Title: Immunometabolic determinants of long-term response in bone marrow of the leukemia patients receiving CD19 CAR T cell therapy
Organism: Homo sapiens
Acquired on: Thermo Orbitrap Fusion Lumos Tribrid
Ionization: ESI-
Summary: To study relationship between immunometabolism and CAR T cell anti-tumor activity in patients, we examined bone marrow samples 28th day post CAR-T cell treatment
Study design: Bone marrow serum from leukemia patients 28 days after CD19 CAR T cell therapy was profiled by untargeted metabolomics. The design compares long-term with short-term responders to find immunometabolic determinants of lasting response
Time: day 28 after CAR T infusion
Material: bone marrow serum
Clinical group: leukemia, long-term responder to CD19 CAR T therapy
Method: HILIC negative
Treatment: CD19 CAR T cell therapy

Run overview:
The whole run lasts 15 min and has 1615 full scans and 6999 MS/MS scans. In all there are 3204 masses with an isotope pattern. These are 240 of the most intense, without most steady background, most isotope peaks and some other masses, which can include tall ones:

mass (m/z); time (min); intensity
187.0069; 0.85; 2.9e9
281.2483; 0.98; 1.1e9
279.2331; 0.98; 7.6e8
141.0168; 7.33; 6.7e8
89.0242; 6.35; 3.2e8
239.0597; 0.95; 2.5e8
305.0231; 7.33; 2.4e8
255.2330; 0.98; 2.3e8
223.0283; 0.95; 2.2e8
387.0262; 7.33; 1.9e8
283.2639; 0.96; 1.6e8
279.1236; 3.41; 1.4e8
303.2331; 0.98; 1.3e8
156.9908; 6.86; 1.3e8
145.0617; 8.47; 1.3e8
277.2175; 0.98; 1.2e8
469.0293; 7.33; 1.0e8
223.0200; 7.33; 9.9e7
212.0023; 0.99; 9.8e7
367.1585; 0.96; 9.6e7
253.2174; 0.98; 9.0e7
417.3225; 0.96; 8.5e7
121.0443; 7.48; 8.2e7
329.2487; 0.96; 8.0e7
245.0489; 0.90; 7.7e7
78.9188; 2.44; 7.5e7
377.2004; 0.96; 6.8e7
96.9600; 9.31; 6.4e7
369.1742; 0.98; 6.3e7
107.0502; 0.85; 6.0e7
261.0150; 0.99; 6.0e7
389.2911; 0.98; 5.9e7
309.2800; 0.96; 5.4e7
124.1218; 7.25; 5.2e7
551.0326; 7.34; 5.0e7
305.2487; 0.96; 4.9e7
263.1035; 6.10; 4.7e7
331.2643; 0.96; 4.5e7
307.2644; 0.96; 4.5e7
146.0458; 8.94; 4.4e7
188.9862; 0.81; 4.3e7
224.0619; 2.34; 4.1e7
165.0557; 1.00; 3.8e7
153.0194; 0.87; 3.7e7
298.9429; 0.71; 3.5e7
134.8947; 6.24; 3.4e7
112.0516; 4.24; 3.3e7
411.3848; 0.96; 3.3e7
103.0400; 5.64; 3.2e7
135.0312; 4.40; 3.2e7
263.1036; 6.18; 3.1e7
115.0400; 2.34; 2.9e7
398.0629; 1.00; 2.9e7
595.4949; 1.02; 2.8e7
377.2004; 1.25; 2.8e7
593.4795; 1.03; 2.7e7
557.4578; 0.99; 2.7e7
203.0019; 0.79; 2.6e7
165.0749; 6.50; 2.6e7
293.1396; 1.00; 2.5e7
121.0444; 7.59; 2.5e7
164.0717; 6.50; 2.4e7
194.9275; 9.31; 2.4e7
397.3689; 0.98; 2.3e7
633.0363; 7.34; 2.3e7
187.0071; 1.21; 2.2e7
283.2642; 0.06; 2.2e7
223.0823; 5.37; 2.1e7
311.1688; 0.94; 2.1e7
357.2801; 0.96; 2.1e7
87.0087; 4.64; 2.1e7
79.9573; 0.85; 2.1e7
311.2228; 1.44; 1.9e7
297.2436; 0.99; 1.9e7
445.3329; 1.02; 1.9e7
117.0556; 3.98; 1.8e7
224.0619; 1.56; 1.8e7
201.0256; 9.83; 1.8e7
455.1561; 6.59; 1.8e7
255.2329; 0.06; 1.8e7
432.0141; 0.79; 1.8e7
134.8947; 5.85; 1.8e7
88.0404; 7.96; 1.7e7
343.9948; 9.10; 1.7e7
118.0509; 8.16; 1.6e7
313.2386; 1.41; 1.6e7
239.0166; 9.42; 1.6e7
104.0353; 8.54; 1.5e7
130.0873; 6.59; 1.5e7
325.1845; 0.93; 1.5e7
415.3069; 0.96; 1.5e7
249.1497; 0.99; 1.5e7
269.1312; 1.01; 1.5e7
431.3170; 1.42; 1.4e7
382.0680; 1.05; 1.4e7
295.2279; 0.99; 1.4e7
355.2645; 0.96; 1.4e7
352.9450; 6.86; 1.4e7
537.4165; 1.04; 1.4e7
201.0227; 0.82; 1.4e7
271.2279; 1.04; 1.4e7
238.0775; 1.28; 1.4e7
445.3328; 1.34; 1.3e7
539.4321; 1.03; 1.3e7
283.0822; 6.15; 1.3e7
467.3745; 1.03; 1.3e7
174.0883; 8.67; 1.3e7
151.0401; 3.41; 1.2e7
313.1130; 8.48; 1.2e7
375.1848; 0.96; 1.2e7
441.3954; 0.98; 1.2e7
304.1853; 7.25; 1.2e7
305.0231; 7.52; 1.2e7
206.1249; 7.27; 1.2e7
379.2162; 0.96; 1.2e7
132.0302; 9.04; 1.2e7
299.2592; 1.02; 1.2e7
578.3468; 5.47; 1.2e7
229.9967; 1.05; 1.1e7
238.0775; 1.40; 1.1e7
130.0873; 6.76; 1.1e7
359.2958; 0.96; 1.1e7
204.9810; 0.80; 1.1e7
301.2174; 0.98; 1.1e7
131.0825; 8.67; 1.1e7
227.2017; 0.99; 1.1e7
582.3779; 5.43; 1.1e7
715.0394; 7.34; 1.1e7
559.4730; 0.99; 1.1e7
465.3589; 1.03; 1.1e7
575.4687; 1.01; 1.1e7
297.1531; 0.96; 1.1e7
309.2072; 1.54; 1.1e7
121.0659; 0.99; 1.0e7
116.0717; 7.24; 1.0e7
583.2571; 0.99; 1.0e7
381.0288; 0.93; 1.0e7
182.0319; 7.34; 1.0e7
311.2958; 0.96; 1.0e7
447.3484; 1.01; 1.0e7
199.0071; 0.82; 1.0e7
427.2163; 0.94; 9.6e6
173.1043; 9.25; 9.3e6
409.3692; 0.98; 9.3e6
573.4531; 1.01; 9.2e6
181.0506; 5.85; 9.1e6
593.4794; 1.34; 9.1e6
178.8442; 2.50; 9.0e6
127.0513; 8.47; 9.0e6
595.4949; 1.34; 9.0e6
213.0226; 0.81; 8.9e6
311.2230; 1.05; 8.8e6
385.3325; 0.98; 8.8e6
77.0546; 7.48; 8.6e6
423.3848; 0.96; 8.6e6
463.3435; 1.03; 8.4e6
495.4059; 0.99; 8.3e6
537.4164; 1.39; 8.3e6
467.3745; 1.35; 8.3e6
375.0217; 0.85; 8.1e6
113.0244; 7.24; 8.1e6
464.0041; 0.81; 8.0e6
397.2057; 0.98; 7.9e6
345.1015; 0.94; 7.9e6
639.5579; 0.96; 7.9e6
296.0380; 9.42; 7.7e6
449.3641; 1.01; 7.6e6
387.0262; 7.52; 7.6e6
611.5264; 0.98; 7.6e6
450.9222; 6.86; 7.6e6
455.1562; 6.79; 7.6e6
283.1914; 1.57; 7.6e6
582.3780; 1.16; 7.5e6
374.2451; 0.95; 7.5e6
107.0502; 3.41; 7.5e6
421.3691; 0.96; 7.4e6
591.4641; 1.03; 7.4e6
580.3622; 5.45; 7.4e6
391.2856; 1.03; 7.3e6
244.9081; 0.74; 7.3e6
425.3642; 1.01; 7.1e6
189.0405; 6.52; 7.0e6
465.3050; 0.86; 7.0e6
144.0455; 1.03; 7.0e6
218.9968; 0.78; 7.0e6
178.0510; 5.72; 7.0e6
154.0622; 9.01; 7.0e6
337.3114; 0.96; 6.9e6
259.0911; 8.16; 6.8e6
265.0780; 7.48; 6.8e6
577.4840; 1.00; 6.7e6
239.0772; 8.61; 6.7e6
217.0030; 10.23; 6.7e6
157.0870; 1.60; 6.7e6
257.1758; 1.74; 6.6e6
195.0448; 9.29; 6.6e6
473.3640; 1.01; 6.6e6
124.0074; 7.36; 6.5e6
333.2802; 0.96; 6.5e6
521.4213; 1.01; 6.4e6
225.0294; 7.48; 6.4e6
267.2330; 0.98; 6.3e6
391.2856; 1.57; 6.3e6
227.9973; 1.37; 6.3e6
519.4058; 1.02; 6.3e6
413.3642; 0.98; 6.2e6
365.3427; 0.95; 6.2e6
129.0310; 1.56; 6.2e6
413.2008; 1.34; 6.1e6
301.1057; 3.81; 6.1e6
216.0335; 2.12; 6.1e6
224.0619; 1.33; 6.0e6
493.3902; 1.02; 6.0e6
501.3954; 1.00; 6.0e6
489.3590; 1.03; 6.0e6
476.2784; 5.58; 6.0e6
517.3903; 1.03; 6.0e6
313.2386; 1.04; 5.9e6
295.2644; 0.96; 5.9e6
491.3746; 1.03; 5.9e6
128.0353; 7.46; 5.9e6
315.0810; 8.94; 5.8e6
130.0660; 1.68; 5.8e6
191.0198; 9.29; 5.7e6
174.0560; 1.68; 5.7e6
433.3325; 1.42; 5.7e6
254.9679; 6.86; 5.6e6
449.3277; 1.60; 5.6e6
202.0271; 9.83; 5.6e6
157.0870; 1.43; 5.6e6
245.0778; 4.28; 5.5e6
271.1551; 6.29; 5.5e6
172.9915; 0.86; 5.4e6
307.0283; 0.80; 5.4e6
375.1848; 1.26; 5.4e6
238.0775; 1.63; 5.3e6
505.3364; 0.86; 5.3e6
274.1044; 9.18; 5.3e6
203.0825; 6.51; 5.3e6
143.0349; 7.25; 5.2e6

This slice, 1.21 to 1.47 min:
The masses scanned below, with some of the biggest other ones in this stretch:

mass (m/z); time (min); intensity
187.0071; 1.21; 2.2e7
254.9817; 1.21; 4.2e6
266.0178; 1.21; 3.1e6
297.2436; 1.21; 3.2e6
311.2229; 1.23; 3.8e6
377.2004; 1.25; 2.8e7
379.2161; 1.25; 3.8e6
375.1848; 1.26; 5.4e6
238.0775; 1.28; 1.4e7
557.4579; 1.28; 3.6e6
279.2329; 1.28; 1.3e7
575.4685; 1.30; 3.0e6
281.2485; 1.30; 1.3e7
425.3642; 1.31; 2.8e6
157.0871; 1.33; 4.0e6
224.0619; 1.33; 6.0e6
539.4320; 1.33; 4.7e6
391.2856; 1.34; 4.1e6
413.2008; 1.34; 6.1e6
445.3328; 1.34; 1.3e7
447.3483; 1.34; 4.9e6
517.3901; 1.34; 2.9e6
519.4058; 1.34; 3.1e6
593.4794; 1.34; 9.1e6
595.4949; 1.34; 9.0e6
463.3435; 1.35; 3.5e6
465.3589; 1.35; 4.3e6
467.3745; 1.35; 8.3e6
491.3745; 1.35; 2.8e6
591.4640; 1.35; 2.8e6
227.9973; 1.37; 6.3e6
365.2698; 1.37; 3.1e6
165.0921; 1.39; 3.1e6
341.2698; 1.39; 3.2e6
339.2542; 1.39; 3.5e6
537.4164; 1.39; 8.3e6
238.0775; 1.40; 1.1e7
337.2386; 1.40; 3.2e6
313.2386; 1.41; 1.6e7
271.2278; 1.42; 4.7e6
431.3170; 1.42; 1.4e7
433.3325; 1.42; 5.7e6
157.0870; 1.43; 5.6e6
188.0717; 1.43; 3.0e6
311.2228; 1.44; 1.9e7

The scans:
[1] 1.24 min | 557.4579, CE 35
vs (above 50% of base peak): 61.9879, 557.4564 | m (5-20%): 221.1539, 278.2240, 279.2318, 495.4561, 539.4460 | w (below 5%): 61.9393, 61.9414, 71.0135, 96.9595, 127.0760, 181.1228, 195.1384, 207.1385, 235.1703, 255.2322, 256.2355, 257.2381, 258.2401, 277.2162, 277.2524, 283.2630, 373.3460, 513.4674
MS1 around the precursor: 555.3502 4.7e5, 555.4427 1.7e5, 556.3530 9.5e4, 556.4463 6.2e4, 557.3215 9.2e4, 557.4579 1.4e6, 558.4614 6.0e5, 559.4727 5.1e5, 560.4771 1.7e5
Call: Ion formula probably C36H61O4-.

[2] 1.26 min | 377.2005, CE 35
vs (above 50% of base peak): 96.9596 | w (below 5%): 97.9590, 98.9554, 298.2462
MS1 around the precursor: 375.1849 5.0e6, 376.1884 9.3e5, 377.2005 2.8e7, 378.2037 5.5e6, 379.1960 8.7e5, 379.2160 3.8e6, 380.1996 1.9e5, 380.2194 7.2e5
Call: [M-H]- of C18H34O6S; a weak lead is 12-sulfooxyoctadec-9-enoic acid, CCCCCCC(CC=CCCCCCCCC(=O)O)OS(=O)(=O)O or something close to it.
Peak formulas, by exact mass:
96.9596 HO4S-

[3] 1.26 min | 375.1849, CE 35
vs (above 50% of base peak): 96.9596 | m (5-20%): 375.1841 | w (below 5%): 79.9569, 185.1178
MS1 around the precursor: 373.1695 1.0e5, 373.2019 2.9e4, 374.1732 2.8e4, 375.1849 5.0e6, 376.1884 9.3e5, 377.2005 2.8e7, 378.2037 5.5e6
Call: Ion formula probably C18H31O6S-.
Peak formulas, by exact mass:
96.9596 HO4S-
375.1841 C18H31O6S- precursor

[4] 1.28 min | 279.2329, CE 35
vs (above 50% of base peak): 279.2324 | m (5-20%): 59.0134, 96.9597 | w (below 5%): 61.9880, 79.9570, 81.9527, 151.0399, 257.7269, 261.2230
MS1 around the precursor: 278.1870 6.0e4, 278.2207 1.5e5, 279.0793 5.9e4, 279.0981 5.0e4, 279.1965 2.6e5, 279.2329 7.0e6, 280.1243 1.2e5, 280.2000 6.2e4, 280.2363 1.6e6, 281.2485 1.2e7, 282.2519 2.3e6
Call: Ion formula C18H31O2-; adduct and structure open.

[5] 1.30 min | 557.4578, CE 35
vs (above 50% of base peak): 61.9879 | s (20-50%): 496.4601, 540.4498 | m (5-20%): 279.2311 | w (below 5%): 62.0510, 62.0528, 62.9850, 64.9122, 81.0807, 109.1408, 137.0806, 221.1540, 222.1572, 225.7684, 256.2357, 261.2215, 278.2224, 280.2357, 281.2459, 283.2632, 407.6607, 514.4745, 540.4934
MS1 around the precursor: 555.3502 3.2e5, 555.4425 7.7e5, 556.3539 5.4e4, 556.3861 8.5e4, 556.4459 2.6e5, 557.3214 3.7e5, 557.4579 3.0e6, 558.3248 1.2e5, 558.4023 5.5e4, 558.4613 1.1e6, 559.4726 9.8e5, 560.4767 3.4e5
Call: Ion formula probably C36H61O4-. Much of the strong signal is not assigned to this ion.

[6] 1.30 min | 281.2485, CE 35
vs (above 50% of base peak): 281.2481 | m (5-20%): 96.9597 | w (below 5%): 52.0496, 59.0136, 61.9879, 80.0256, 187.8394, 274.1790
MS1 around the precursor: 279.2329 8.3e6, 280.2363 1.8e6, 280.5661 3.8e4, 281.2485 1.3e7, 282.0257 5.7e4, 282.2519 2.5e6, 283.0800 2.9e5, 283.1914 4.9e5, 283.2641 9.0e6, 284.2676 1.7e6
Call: Ion formula probably C18H33O2-.

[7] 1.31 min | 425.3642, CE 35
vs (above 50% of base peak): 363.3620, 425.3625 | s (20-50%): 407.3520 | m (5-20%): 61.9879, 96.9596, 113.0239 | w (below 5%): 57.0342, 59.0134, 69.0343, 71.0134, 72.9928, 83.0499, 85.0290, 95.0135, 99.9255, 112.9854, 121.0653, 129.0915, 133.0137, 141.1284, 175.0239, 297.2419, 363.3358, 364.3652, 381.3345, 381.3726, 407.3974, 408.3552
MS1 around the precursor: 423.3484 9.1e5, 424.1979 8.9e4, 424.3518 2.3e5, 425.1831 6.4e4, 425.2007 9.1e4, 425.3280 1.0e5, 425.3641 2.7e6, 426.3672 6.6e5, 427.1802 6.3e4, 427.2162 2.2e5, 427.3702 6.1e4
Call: Ion formula C26H49O4-; adduct and structure open. Likely class: Fatty Acyls.
Peak formulas, by exact mass:
57.0342 C3H5O-
59.0134 C2H3O2-
71.0134 C3H3O2-
85.0290 C4H5O2-
113.0239 C5H5O3-
121.0653 C8H9O-
363.3620 C25H47O- (CH2O3 lost)
407.3520 C26H47O3- (H2O lost)
425.3625 C26H49O4- precursor

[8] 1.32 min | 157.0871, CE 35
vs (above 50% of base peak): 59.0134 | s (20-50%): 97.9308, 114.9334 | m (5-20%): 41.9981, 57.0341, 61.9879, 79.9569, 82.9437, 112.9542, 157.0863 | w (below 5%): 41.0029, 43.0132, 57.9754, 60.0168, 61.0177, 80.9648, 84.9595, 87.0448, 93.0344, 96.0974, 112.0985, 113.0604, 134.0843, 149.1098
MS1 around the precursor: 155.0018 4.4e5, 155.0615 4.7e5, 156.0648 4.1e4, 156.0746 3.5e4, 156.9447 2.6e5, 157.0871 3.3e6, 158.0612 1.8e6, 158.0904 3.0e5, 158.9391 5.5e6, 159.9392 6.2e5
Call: C8H13O3-; most likely C8H14O3 as [M-H]-. No structure assigned.

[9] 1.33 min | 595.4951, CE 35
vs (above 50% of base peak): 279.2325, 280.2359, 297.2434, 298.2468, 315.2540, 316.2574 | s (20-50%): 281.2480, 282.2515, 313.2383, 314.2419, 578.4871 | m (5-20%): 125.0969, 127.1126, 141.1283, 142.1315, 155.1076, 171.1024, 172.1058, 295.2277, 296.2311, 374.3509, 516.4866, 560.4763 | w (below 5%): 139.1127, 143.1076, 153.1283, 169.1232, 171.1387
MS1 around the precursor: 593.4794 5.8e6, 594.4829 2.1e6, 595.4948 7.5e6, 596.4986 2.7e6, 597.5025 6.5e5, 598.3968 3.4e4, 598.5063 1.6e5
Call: Ion formula probably C36H67O6-.

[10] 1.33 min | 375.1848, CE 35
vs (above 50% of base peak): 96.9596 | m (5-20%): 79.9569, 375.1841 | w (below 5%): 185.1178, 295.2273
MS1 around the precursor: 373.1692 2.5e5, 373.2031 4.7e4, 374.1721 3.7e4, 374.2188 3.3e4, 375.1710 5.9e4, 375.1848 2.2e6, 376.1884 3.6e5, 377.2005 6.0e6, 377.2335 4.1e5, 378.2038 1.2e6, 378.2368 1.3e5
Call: Ion formula probably C18H31O6S-.
Peak formulas, by exact mass:
96.9596 HO4S-
375.1841 C18H31O6S- precursor

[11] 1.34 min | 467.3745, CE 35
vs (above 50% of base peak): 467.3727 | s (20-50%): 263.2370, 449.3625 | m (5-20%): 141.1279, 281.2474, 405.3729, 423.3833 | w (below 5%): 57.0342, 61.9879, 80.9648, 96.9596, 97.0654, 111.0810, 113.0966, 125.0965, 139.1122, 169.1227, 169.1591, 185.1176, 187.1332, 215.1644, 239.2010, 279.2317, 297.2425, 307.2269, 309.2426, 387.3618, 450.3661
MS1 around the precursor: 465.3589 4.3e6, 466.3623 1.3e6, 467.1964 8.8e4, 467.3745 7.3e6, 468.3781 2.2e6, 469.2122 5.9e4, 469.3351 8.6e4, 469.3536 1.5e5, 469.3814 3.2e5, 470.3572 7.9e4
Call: C28H51O5-; most likely C28H52O5 as [M-H]-. No structure assigned.
Peak formulas, by exact mass:
57.0342 C3H5O-
139.1122 C9H15O-
141.1279 C9H17O-
169.1227 C10H17O2-
187.1332 C10H19O3-
263.2370 C18H31O-
279.2317 C18H31O2-
281.2474 C18H33O2-
297.2425 C18H33O3-
307.2269 C19H31O3-
387.3618 C27H47O- (CH4O4 lost)
405.3729 C27H49O2- (CH2O3 lost)
423.3833 C27H51O3- (CO2 lost)
449.3625 C28H49O4- (H2O lost)
467.3727 C28H51O5- precursor

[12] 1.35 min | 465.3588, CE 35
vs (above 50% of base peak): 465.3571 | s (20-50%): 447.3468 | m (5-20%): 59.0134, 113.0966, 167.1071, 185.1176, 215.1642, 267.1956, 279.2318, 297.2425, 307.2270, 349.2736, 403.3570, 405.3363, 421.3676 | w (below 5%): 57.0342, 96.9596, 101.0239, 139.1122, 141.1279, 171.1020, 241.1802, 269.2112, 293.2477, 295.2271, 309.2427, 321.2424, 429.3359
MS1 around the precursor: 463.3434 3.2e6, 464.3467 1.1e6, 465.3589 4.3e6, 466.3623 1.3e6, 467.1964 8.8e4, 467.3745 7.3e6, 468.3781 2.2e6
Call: Ion formula C28H49O5-; adduct and structure open.
Peak formulas, by exact mass:
57.0342 C3H5O-
59.0134 C2H3O2-
101.0239 C4H5O3-
113.0966 C7H13O-
139.1122 C9H15O-
141.1279 C9H17O-
167.1071 C10H15O2-
171.1020 C9H15O3-
185.1176 C10H17O3-
215.1642 C12H23O3-
241.1802 C14H25O3-
267.1956 C16H27O3-
269.2112 C16H29O3-
279.2318 C18H31O2-
293.2477 C19H33O2-
295.2271 C18H31O3-
297.2425 C18H33O3-
307.2270 C19H31O3-
309.2427 C19H33O3-
321.2424 C20H33O3-
349.2736 C22H37O3-
403.3570 C27H47O2- (CH2O3 lost)
405.3363 C26H45O3- (C2H4O2 lost)
421.3676 C27H49O3- (CO2 lost)
429.3359 C28H45O3- (2 H2O lost)
447.3468 C28H47O4- (H2O lost)
465.3571 C28H49O5- precursor

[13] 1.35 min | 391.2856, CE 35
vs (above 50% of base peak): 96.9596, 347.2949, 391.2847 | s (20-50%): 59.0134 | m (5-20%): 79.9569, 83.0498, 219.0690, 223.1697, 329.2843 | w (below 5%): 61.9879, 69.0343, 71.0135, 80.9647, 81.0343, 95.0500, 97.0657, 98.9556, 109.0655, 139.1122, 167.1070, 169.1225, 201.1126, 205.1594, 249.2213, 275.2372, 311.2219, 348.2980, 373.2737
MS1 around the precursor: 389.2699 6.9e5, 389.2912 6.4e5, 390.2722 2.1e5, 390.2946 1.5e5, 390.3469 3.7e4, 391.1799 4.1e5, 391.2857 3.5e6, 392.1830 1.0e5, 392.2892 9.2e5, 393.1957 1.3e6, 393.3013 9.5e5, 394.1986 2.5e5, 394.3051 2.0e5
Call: C24H39O4-; most likely C24H40O4 as [M-H]-. No structure assigned.

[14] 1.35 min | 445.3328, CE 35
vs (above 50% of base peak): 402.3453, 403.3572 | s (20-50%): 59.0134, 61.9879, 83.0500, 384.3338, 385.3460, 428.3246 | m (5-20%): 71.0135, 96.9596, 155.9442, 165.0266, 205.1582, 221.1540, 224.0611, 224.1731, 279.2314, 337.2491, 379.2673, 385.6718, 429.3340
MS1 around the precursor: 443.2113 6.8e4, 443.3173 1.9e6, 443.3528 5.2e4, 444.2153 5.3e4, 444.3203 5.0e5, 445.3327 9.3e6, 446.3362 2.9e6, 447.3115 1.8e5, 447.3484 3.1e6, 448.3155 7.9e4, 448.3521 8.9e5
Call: Ion formula probably C28H45O4-. This ion alone may not settle the call. Much of the strong signal is not assigned to this ion.

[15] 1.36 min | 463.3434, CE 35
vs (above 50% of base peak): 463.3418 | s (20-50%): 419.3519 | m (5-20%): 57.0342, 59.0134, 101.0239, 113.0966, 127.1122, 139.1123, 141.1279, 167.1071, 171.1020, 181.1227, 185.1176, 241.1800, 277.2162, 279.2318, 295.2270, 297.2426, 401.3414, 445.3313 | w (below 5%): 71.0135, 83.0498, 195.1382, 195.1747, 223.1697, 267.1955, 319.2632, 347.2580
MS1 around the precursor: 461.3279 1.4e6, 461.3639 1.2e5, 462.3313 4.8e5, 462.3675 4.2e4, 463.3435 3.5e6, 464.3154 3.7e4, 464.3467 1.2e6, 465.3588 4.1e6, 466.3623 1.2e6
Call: C28H47O5-; most likely C28H48O5 as [M-H]-. No structure assigned.
Peak formulas, by exact mass:
57.0342 C3H5O-
59.0134 C2H3O2-
71.0135 C3H3O2-
83.0498 C5H7O-
101.0239 C4H5O3-
113.0966 C7H13O-
127.1122 C8H15O-
139.1123 C9H15O-
141.1279 C9H17O-
167.1071 C10H15O2-
171.1020 C9H15O3-
181.1227 C11H17O2-
185.1176 C10H17O3-
195.1382 C12H19O2-
195.1747 C13H23O-
223.1697 C14H23O2-
241.1800 C14H25O3-
267.1955 C16H27O3-
277.2162 C18H29O2-
279.2318 C18H31O2-
295.2270 C18H31O3-
297.2426 C18H33O3-
319.2632 C21H35O2-
347.2580 C22H35O3-
401.3414 C27H45O2- (CH2O3 lost)
419.3519 C27H47O3- (CO2 lost)
445.3313 C28H45O4- (H2O lost)
463.3418 C28H47O5- precursor

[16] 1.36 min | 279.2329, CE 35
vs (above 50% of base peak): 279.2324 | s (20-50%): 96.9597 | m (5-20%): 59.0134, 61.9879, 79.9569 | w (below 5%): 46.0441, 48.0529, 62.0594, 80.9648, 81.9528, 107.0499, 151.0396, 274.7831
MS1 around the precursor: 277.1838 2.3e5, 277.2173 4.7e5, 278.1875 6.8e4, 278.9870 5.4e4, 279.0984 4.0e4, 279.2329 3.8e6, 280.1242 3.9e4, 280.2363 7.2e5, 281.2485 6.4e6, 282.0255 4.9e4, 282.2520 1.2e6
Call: Ion formula C18H31O2-; adduct and structure open.

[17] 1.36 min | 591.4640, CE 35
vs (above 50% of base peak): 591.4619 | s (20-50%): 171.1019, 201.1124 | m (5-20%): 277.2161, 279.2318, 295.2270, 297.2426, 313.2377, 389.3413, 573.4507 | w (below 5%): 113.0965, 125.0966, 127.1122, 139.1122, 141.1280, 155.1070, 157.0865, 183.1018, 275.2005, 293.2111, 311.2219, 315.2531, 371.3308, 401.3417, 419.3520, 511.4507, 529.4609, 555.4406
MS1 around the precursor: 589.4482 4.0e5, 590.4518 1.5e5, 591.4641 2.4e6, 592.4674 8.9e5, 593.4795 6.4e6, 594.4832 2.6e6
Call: Ion formula C36H63O6-; adduct and structure open. Likely class: Fatty Acyls.
Peak formulas, by exact mass:
113.0965 C7H13O-
125.0966 C8H13O-
127.1122 C8H15O-
139.1122 C9H15O-
141.1280 C9H17O-
155.1070 C9H15O2-
157.0865 C8H13O3-
171.1019 C9H15O3-
183.1018 C10H15O3-
201.1124 C10H17O4-
275.2005 C18H27O2-
277.2161 C18H29O2-
279.2318 C18H31O2-
293.2111 C18H29O3-
295.2270 C18H31O3-
297.2426 C18H33O3-
311.2219 C18H31O4-
313.2377 C18H33O4-
315.2531 C18H35O4-
371.3308 C26H43O-
389.3413 C26H45O2-
401.3417 C27H45O2-
419.3520 C27H47O3-
511.4507 C35H59O2- (CH4O4 lost)
529.4609 C35H61O3- (CH2O3 lost)
555.4406 C36H59O4- (2 H2O lost)
573.4507 C36H61O5- (H2O lost)
591.4619 C36H63O6- precursor

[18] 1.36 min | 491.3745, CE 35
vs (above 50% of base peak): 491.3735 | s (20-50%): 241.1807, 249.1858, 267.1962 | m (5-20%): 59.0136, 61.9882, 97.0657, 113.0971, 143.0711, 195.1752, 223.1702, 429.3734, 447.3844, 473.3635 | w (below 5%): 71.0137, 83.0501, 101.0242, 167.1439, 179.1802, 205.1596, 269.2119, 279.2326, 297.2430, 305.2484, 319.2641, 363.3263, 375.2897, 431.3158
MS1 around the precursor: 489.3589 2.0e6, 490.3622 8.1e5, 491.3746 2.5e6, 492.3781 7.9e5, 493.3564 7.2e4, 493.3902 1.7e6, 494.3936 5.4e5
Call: Ion formula C30H51O5-; adduct and structure open.
Peak formulas, by exact mass:
59.0136 C2H3O2-
71.0137 C3H3O2-
83.0501 C5H7O-
97.0657 C6H9O-
101.0242 C4H5O3-
113.0971 C7H13O-
143.0711 C7H11O3-
167.1439 C11H19O-
179.1802 C13H23-
195.1752 C13H23O-
205.1596 C14H21O-
223.1702 C14H23O2-
241.1807 C14H25O3-
249.1858 C16H25O2-
267.1962 C16H27O3-
269.2119 C16H29O3-
297.2430 C18H33O3-
375.2897 C24H39O3-
431.3158 C27H43O4- (C3H8O lost)
491.3735 C30H51O5- precursor

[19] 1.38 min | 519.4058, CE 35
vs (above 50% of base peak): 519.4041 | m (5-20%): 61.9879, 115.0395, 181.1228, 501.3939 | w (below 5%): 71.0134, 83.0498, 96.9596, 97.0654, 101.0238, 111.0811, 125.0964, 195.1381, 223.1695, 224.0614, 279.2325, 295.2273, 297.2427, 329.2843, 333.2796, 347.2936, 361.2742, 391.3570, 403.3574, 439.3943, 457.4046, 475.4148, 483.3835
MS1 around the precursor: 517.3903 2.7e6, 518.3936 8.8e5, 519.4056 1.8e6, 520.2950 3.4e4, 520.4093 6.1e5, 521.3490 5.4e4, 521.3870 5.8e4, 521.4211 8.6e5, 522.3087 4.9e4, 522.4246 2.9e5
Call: Ion formula C32H55O5-; adduct and structure open.
Peak formulas, by exact mass:
71.0134 C3H3O2-
83.0498 C5H7O-
97.0654 C6H9O-
101.0238 C4H5O3-
111.0811 C7H11O-
115.0395 C5H7O3-
125.0964 C8H13O-
181.1228 C11H17O2-
195.1381 C12H19O2-
223.1695 C14H23O2-
279.2325 C18H31O2-
295.2273 C18H31O3-
297.2427 C18H33O3-
329.2843 C23H37O-
347.2936 C23H39O2-
391.3570 C26H47O2-
501.3939 C32H53O4- (H2O lost)
519.4041 C32H55O5- precursor

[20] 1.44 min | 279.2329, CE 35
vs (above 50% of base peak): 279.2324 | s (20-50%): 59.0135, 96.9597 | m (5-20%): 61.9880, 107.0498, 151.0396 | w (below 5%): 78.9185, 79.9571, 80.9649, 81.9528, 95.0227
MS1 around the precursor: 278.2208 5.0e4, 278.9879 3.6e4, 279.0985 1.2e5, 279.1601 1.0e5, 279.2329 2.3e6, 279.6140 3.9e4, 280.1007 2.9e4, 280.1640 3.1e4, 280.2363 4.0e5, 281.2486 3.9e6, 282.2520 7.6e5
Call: Ion formula C18H31O2-; adduct and structure open. Likely class: Fatty Acyls.
Peak formulas, by exact mass:
59.0135 C2H3O2-
107.0498 C7H7O-
279.2324 C18H31O2- precursor

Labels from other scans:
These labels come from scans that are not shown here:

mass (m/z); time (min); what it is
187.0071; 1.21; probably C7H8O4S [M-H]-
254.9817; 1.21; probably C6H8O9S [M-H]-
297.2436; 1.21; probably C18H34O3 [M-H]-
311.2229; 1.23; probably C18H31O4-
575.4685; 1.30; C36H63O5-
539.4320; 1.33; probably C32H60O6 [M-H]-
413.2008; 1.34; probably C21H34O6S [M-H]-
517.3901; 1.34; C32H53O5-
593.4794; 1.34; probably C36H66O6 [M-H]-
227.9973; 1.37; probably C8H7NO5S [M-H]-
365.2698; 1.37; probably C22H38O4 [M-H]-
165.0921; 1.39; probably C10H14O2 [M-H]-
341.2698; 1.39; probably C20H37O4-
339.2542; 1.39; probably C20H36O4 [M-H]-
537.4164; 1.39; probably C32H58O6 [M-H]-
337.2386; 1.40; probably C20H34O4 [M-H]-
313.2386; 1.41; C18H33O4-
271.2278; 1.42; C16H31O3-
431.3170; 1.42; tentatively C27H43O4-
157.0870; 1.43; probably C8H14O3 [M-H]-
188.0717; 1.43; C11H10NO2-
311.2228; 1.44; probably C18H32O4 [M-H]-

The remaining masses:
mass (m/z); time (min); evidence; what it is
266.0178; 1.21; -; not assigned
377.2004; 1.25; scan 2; tentatively 12-sulfooxyoctadec-9-enoic acid or an isomer, C18H34O6S [M-H]-
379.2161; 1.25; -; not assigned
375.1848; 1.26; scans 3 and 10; tentatively C18H31O6S-
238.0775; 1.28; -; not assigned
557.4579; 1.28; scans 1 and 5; tentatively C36H61O4-
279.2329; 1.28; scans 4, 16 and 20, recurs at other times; probably C18H31O2- (perhaps background, or a peak's tail)
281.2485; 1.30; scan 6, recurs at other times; tentatively C18H33O2- (perhaps background, or a peak's tail)
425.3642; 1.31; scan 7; C26H49O4-
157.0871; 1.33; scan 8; probably C8H14O3 [M-H]-
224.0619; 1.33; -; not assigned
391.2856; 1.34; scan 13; probably C24H40O4 [M-H]-
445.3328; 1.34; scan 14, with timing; probably [M-H-H2O]- of the molecule that gives 463.3435 (C28H48O5)
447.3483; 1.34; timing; probably an in-source fragment of the molecule that gives 465.3589 (C28H49O5-)
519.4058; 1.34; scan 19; C32H55O5-
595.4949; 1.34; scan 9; tentatively C36H67O6-
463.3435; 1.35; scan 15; probably C28H48O5 [M-H]-
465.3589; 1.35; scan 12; C28H49O5-
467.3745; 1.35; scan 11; probably C28H52O5 [M-H]-
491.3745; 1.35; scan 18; C30H51O5-
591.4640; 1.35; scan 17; C36H63O6-
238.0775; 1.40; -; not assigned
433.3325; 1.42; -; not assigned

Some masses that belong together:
- At 1.35 min, 2 masses probably come from one molecule, C28H48O5: 463.3435 [M-H]- and 445.3328 [M-H-H2O]-.